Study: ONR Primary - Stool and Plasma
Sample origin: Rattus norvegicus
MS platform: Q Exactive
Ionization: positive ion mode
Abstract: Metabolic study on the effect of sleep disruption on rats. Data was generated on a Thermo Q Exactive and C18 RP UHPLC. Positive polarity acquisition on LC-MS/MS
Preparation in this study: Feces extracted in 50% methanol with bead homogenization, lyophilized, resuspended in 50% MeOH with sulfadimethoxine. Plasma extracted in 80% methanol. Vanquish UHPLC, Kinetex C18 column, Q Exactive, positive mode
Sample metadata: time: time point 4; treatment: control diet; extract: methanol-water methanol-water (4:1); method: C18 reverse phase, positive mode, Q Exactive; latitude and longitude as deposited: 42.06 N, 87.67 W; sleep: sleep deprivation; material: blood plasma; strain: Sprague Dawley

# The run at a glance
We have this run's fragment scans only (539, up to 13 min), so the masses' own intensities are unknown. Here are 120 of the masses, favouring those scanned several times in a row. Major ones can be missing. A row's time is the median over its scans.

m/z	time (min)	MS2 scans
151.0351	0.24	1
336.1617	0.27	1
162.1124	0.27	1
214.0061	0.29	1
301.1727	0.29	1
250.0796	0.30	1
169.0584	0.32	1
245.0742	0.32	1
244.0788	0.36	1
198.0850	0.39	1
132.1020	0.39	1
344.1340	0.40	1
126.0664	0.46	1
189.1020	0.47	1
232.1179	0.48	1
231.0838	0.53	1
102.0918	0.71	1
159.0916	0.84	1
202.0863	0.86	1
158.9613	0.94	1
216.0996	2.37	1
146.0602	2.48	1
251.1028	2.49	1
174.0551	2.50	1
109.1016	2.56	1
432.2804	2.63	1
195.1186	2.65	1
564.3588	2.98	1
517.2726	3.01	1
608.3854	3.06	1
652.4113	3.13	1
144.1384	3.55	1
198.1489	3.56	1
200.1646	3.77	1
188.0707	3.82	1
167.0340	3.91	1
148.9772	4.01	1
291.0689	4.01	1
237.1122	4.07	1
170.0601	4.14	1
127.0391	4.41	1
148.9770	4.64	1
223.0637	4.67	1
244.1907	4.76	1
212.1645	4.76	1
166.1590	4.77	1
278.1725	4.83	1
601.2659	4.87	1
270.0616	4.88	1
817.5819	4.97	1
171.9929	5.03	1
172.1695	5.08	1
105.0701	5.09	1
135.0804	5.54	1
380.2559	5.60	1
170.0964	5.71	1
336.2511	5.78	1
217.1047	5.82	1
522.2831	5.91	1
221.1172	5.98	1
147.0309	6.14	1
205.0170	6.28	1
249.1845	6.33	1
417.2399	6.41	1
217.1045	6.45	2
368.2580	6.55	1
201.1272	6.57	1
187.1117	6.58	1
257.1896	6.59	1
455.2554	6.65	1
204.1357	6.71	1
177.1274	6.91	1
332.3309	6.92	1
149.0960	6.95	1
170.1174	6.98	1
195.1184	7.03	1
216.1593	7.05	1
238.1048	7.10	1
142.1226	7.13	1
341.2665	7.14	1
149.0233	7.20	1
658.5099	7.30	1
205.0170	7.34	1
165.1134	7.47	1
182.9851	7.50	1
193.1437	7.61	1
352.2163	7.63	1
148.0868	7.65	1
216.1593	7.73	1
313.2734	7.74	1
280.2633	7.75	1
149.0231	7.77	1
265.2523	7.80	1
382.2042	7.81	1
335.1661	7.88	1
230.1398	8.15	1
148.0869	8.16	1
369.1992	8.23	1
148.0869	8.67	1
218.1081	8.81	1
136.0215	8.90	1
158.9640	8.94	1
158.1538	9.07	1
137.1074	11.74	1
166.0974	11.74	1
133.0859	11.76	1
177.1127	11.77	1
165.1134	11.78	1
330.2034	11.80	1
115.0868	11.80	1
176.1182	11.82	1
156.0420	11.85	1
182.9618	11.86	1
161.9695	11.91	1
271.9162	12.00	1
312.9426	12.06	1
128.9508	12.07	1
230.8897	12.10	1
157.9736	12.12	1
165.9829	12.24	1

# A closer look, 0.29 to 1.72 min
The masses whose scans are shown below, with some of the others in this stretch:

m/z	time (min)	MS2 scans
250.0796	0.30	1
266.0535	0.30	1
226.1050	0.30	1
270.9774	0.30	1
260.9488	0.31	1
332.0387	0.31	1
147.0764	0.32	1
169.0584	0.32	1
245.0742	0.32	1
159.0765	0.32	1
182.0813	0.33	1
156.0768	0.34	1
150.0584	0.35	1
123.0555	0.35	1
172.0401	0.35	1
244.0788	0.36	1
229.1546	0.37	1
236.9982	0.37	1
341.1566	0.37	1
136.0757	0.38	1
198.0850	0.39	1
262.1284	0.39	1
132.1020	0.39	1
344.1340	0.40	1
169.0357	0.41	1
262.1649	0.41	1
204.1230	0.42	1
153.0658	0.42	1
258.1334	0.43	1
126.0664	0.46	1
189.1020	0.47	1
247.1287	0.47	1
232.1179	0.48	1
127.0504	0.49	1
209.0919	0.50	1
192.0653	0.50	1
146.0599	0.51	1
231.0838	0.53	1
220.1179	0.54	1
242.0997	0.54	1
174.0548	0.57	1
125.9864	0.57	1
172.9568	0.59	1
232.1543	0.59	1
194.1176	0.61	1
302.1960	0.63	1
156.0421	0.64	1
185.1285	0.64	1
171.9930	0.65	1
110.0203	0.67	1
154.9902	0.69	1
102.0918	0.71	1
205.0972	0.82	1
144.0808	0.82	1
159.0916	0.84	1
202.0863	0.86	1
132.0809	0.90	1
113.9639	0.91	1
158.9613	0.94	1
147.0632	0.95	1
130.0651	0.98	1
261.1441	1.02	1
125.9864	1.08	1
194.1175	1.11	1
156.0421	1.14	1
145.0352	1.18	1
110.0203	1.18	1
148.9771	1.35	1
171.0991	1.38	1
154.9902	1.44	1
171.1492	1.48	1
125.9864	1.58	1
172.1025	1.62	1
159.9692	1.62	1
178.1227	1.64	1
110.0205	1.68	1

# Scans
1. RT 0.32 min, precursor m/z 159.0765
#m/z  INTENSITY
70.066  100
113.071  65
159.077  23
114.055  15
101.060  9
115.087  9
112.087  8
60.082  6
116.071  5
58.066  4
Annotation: Assigned product ions: 115.087 C5H11N2O+, 114.055 C5H8NO2+, 113.071 C5H9N2O+, 101.060 C5H9O2+, 70.066 C4H8N+, 60.082 C3H10N+. Composition C6H11N2O3+; not identified further. Estimated probability 1.00. Likely class: Carboxylic acids and derivatives.

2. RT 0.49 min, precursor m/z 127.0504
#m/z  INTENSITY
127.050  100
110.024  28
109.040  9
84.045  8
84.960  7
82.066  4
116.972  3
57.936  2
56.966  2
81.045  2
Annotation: Precursor loses NH3 to 110.024, H2O to 109.040, HNCO to 84.045. Assigned product ions: 110.024 C5H4NO2+, 109.040 C5H5N2O+. Likely Thymine, Cc1cnc(O)nc1O (C5H6N2O2, [M+H]+). Estimated probability 0.81. Likely class: Diazines.
Chance of each structure for C5H6N2O2 [M+H]+: Thymine, Cc1cnc(O)nc1O: 0.81 | 5-methyl-1,2-dihydropyridazine-3,4-dione, Cc1c[nH][nH]c(=O)c1=O: 0.03 | not listed: 0.16

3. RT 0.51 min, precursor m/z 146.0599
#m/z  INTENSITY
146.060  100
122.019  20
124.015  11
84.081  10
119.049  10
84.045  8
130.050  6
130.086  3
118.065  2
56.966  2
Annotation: Precursor loses HCN to 119.049, CO to 118.065. Composition C9H8NO+; not identified further. This scan alone may not settle the call.

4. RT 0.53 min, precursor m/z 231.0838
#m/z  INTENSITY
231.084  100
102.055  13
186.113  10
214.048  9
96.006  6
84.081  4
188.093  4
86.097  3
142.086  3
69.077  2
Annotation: Fragments with one fitting formula: 102.055 C4H8NO2+. Formula: undetermined. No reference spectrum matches.

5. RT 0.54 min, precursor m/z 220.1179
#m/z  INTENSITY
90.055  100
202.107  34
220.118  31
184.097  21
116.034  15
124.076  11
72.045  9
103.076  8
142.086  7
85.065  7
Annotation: Losses: H2O (water) to 202.107, H4O2 (two waters) to 184.097. Neutral formula C9H17NO5 ([M+H]+); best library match pantothenic acid, SMILES CC(C)(CO)C(O)C(=O)NCCC(=O)O. Compound class: Organic oxygen compounds > Organooxygen compounds.

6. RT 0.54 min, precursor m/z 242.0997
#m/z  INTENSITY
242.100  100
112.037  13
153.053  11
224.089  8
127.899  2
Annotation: Appears at about the same time as scan 5, and together they fit one molecule, C9H17NO5, as [M+H]+ there and [M+Na]+ here. Precursor loses H2O to 224.089. Peaks explained: 224.089 C9H15NNaO4+, 153.053 C6H10NaO3+, 112.037 C3H7NNaO2+. Likely pantothenic acid, CC(C)(CO)C(O)C(=O)NCCC(=O)O (C9H17NO5, [M+Na]+). Estimated probability 0.85.
Chance of each structure for C9H17NO5 [M+Na]+: pantothenic acid, CC(C)(CO)C(O)C(=O)NCCC(=O)O: 0.85 | not listed: 0.15

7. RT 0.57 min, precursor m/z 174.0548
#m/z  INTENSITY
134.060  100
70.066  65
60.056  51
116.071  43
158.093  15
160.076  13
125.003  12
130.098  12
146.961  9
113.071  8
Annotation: Best ion formula, uncertain: C10H8NO2+. This scan alone may not settle the call.

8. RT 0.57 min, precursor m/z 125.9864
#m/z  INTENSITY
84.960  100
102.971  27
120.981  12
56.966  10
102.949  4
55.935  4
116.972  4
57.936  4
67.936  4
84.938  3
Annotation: Likely inorganic or metal-containing ion. Estimated probability 0.80.

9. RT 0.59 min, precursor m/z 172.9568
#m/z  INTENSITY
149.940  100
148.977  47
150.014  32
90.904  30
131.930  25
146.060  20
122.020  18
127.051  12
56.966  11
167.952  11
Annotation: Likely inorganic or metal-containing ion. Estimated probability 0.80.

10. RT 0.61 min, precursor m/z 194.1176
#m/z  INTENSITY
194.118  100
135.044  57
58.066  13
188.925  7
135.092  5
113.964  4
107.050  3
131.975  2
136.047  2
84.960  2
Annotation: Precursor loses C3H9N to 135.044. Fragments: 135.044 C8H7O2+, 107.050 C7H7O+, 58.066 C3H8N+. [M]+ of C11H16NO2; best candidate, uncertain: (4-carboxyphenyl)methyl-trimethylazanium, C[N+](C)(C)Cc1ccc(C(=O)O)cc1. Estimated probability 0.56.
Chance of each structure for C11H16NO2 [M]+: (4-carboxyphenyl)methyl-trimethylazanium, C[N+](C)(C)Cc1ccc(C(=O)O)cc1: 0.56 | (3-carboxyphenyl)methyl-trimethylazanium, C[N+](C)(C)Cc1cccc(C(=O)O)c1: 0.06 | not listed: 0.38

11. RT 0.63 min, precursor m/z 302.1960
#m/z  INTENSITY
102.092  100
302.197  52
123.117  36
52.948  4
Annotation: C15H28NO5+; most likely C15H27NO5 as [M+H]+. No structure assigned. Estimated probability 0.71.
Chance of each structure for C15H27NO5 [M+H]+: CC1(C)CC(OC(=O)CCC(=O)O)CC(C)(C)N1CCO: 0.12 | CCON1C(C)(C)CC(OC(=O)CCC(=O)O)CC1(C)C: 0.04 | CC(CC=O)CN(C(=O)OC(C)(C)C)C(=O)OC(C)(C)C: 0.04 | not listed: 0.80

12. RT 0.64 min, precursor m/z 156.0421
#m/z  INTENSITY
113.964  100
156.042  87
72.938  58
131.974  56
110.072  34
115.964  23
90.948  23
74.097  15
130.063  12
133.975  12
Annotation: Formula: undetermined. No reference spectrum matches.

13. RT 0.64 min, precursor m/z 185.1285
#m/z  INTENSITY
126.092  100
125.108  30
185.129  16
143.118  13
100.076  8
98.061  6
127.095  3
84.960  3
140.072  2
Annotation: Precursor loses C2H2O to 143.118, C2H4O2 to 125.108. Fragments: 126.092 C7H12NO+, 125.108 C7H13N2+. C9H17N2O2+; most likely C9H16N2O2 as [M+H]+. No structure assigned. Estimated probability 0.88.
Chance of each structure for C9H16N2O2 [M+H]+: N-[3-(2-oxopyrrolidin-1-yl)propyl]acetamide, CC(=O)NCCCN1CCCC1=O: 0.44 | not listed: 0.56

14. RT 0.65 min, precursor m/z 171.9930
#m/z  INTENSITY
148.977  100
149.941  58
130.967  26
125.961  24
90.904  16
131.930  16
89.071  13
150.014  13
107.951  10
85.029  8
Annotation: Likely inorganic or metal-containing ion. Estimated probability 0.80.

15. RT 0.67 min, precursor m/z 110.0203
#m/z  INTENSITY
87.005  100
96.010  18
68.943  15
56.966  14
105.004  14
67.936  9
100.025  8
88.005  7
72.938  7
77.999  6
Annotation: Likely inorganic or metal-containing ion. This scan alone may not settle the call. Estimated probability 0.90.

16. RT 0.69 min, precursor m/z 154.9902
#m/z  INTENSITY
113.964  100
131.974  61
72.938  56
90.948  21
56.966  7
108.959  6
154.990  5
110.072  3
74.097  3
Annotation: Likely inorganic or metal-containing ion. Estimated probability 0.80.

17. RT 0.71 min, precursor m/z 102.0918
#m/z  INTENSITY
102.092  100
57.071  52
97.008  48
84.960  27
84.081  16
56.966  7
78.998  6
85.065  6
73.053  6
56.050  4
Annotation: Precursor loses NH3 to 85.065, H2O to 84.081, CH3NO to 57.071. Assigned ions: 85.065 C5H9O+, 84.081 C5H10N+, 57.071 C4H9+. Composition C5H12NO+; not identified further.

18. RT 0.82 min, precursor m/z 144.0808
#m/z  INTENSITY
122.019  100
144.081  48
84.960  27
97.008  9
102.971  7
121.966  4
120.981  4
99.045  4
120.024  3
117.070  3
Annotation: Best ion formula, uncertain: C10H10N+. May be an in-source fragment. Some main peaks are unassigned, so the spectrum may be mixed.

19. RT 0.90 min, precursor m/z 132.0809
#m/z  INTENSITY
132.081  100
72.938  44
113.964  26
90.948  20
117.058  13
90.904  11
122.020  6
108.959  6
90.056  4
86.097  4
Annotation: Best ion formula, uncertain: C9H10N+.

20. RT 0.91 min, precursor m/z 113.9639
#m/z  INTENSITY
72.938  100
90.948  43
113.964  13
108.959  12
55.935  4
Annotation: Reads as iron adduct ion (FeC2H4NO+). Estimated probability 0.97.

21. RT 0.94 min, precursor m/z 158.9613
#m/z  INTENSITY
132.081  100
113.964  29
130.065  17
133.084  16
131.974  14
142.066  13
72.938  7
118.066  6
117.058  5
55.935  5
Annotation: Reads as iron adduct ion (FeC3H5NO3+). This scan alone may not settle the call. Estimated probability 0.92.

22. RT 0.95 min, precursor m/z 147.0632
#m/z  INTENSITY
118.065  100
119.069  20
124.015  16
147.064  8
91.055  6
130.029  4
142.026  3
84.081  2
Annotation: Formula: undetermined. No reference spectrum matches.

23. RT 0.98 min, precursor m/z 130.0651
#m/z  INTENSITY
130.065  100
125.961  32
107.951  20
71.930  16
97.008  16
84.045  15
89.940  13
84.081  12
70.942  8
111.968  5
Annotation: Best ion formula, uncertain: C9H8N+. Some main peaks are unassigned, so the spectrum may be mixed.

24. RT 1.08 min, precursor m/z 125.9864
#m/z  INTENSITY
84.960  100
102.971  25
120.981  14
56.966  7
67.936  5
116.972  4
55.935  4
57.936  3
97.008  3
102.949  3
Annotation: Reads as calcium adduct ion (CaC3H4NO2+). Estimated probability 0.65.

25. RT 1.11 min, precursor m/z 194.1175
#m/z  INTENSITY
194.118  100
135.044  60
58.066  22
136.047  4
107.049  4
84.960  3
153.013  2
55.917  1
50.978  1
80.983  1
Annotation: Precursor loses C3H9N to 135.044. Fragment formulas: 135.044 C8H7O2+, 107.049 C7H7O+, 58.066 C3H8N+. [M]+ of C11H16NO2; best candidate, uncertain: (4-carboxyphenyl)methyl-trimethylazanium, C[N+](C)(C)Cc1ccc(C(=O)O)cc1. Estimated probability 0.57.
Chance of each structure for C11H16NO2 [M]+: (4-carboxyphenyl)methyl-trimethylazanium, C[N+](C)(C)Cc1ccc(C(=O)O)cc1: 0.57 | (3-carboxyphenyl)methyl-trimethylazanium, C[N+](C)(C)Cc1cccc(C(=O)O)c1: 0.06 | not listed: 0.37

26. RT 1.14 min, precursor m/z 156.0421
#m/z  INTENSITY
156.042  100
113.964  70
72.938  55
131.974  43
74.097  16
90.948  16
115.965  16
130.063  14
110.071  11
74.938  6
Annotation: Formula: undetermined. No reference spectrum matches.

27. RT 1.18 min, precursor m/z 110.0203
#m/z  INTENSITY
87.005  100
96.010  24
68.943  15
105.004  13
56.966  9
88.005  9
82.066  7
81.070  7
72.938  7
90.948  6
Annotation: Likely inorganic or metal-containing ion. This scan alone may not settle the call. Estimated probability 0.90.

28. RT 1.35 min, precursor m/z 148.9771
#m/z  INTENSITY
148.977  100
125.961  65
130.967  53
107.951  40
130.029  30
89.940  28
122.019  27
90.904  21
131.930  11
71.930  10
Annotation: Likely inorganic or metal-containing ion. Estimated probability 0.80.

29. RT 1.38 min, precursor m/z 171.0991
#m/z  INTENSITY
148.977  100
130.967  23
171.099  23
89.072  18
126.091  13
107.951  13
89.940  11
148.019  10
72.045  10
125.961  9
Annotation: Fragments with one fitting formula: 126.091 C7H12NO+. Formula: undetermined. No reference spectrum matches.

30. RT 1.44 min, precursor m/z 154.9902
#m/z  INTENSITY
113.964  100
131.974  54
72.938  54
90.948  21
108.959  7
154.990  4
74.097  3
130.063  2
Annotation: Likely inorganic or metal-containing ion. Estimated probability 0.80.

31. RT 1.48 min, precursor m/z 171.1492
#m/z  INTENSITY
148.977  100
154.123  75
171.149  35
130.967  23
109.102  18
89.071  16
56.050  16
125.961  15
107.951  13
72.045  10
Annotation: Precursor loses NH3 to 154.123. Fragments: 154.123 C9H16NO+, 109.102 C8H13+, 89.071 C3H9N2O+. C9H19N2O+; most likely C9H18N2O as [M+H]+. No structure assigned.

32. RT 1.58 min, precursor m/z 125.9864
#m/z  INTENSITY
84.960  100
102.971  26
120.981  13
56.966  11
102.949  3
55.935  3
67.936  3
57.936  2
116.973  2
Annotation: Reads as calcium adduct ion (CaC3H4NO2+). Estimated probability 0.65.

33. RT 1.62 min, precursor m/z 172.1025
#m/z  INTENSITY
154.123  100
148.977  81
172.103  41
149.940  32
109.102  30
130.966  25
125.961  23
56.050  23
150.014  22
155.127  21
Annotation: Fragments with one fitting formula: 109.102 C8H13+. Formula: undetermined. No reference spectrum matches.

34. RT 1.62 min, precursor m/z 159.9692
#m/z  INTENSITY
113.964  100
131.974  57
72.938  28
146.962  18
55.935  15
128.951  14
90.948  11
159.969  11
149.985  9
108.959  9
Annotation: Likely inorganic or metal-containing ion. Estimated probability 0.80.

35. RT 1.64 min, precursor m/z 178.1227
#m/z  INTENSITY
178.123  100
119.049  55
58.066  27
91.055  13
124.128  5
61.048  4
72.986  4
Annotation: Precursor loses C3H9N to 119.049. C11H16NO+; most likely C11H15NO as [M+H]+. No structure assigned. This scan alone may not settle the call. Estimated probability 0.86.

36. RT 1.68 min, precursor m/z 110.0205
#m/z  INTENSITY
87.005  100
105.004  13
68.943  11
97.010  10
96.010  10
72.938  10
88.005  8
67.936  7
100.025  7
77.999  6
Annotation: Likely inorganic or metal-containing ion. This scan alone may not settle the call. Estimated probability 0.90.

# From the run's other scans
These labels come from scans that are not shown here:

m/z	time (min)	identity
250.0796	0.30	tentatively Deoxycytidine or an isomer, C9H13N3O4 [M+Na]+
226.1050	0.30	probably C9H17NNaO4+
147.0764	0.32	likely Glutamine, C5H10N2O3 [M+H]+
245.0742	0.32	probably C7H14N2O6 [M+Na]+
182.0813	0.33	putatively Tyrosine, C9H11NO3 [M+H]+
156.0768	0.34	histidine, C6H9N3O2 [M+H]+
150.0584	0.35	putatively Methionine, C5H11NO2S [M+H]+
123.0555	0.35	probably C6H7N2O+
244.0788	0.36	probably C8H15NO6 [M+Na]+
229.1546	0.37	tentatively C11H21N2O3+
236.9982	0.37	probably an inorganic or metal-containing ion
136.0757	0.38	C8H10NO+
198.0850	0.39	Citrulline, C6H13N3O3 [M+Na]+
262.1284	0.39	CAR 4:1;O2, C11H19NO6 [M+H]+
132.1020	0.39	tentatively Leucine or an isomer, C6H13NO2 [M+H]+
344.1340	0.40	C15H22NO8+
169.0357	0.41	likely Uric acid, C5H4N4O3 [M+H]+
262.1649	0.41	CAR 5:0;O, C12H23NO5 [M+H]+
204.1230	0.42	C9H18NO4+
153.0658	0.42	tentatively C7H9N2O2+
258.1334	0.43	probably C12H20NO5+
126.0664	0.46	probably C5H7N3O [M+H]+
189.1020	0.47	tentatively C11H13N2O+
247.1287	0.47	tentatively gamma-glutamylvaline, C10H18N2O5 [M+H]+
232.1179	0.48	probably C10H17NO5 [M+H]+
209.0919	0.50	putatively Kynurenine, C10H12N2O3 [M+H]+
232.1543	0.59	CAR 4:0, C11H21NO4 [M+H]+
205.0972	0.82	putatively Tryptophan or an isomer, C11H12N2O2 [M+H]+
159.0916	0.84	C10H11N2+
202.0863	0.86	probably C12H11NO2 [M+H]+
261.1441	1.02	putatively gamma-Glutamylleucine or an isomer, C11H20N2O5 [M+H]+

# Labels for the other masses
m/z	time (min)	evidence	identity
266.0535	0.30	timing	probably [M+K]+ of the molecule that gives 250.0796 (tentatively Deoxycytidine or an isomer)
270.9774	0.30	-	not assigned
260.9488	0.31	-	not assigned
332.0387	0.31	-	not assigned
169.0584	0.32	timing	probably [M+Na]+ of the molecule that gives 147.0764 (likely Glutamine)
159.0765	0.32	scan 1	C6H11N2O3+
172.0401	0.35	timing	probably [M+Na]+ of the molecule that gives 150.0584 (putatively Methionine)
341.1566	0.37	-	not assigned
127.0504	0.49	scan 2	likely Thymine, C5H6N2O2 [M+H]+
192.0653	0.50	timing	probably [M+H-NH3]+ of the molecule that gives 209.0919 (putatively Kynurenine)
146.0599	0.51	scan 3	probably C9H8NO+
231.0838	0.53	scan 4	not assigned
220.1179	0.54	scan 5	putatively pantothenic acid, C9H17NO5 [M+H]+
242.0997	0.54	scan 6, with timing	probably [M+Na]+ of the molecule that gives 220.1179 (putatively pantothenic acid)
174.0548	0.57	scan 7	tentatively C10H8NO2+
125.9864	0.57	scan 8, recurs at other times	probably an inorganic or metal-containing ion (perhaps background, or a peak's tail)
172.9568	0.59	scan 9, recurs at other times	probably an inorganic or metal-containing ion (perhaps background, or a peak's tail)
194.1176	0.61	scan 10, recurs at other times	tentatively (4-carboxyphenyl)methyl-trimethylazanium, C11H16NO2 [M]+, usually a lab contaminant (perhaps background, or a peak's tail)
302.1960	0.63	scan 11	probably C15H27NO5 [M+H]+
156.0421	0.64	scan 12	not assigned
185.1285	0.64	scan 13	probably C9H16N2O2 [M+H]+
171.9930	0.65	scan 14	probably an inorganic or metal-containing ion
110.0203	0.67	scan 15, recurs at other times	probably an inorganic or metal-containing ion (perhaps background, or a peak's tail)
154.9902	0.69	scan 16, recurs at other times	probably an inorganic or metal-containing ion (perhaps background, or a peak's tail)
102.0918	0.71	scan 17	probably C5H12NO+
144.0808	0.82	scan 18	tentatively C10H10N+ (the spectrum may be mixed)
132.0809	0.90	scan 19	tentatively C9H10N+
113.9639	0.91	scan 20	probably an iron adduct ion
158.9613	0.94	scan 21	probably an iron adduct ion
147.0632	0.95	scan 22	not assigned
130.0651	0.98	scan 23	tentatively C9H8N+ (the spectrum may be mixed)
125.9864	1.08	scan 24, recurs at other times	probably a calcium adduct ion (perhaps background, or a peak's tail)
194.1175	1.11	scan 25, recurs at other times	tentatively (4-carboxyphenyl)methyl-trimethylazanium, C11H16NO2 [M]+, usually a lab contaminant (perhaps background, or a peak's tail)
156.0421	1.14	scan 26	not assigned
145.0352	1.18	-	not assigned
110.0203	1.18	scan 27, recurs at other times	probably an inorganic or metal-containing ion (perhaps background, or a peak's tail)
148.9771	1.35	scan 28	probably an inorganic or metal-containing ion
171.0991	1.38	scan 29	not assigned
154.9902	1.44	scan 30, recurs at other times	probably an inorganic or metal-containing ion (perhaps background, or a peak's tail)
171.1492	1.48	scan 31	probably C9H18N2O [M+H]+
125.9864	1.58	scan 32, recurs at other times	probably a calcium adduct ion (perhaps background, or a peak's tail)
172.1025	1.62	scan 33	not assigned
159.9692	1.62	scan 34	probably an inorganic or metal-containing ion
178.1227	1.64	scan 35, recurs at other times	probably C11H15NO [M+H]+ (perhaps background, or a peak's tail)
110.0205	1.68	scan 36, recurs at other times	probably an inorganic or metal-containing ion (perhaps background, or a peak's tail)

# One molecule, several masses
- At 0.30 min, 2 masses probably come from one molecule, tentatively Deoxycytidine or an isomer (C9H13N3O4): 250.0796 [M+Na]+ and 266.0535 [M+K]+.
- At 0.32 min, 2 masses probably come from one molecule, likely Glutamine (C5H10N2O3): 147.0764 [M+H]+ and 169.0584 [M+Na]+.
- At 0.35 min, 2 masses probably come from one molecule, putatively Methionine (C5H11NO2S): 150.0584 [M+H]+ and 172.0401 [M+Na]+.
- At 0.50 min, 2 masses probably come from one molecule, putatively Kynurenine (C10H12N2O3): 209.0919 [M+H]+ and 192.0653 [M+H-NH3]+.
- At 0.54 min, 2 masses probably come from one molecule, putatively pantothenic acid (C9H17NO5): 220.1179 [M+H]+ and 242.0997 [M+Na]+.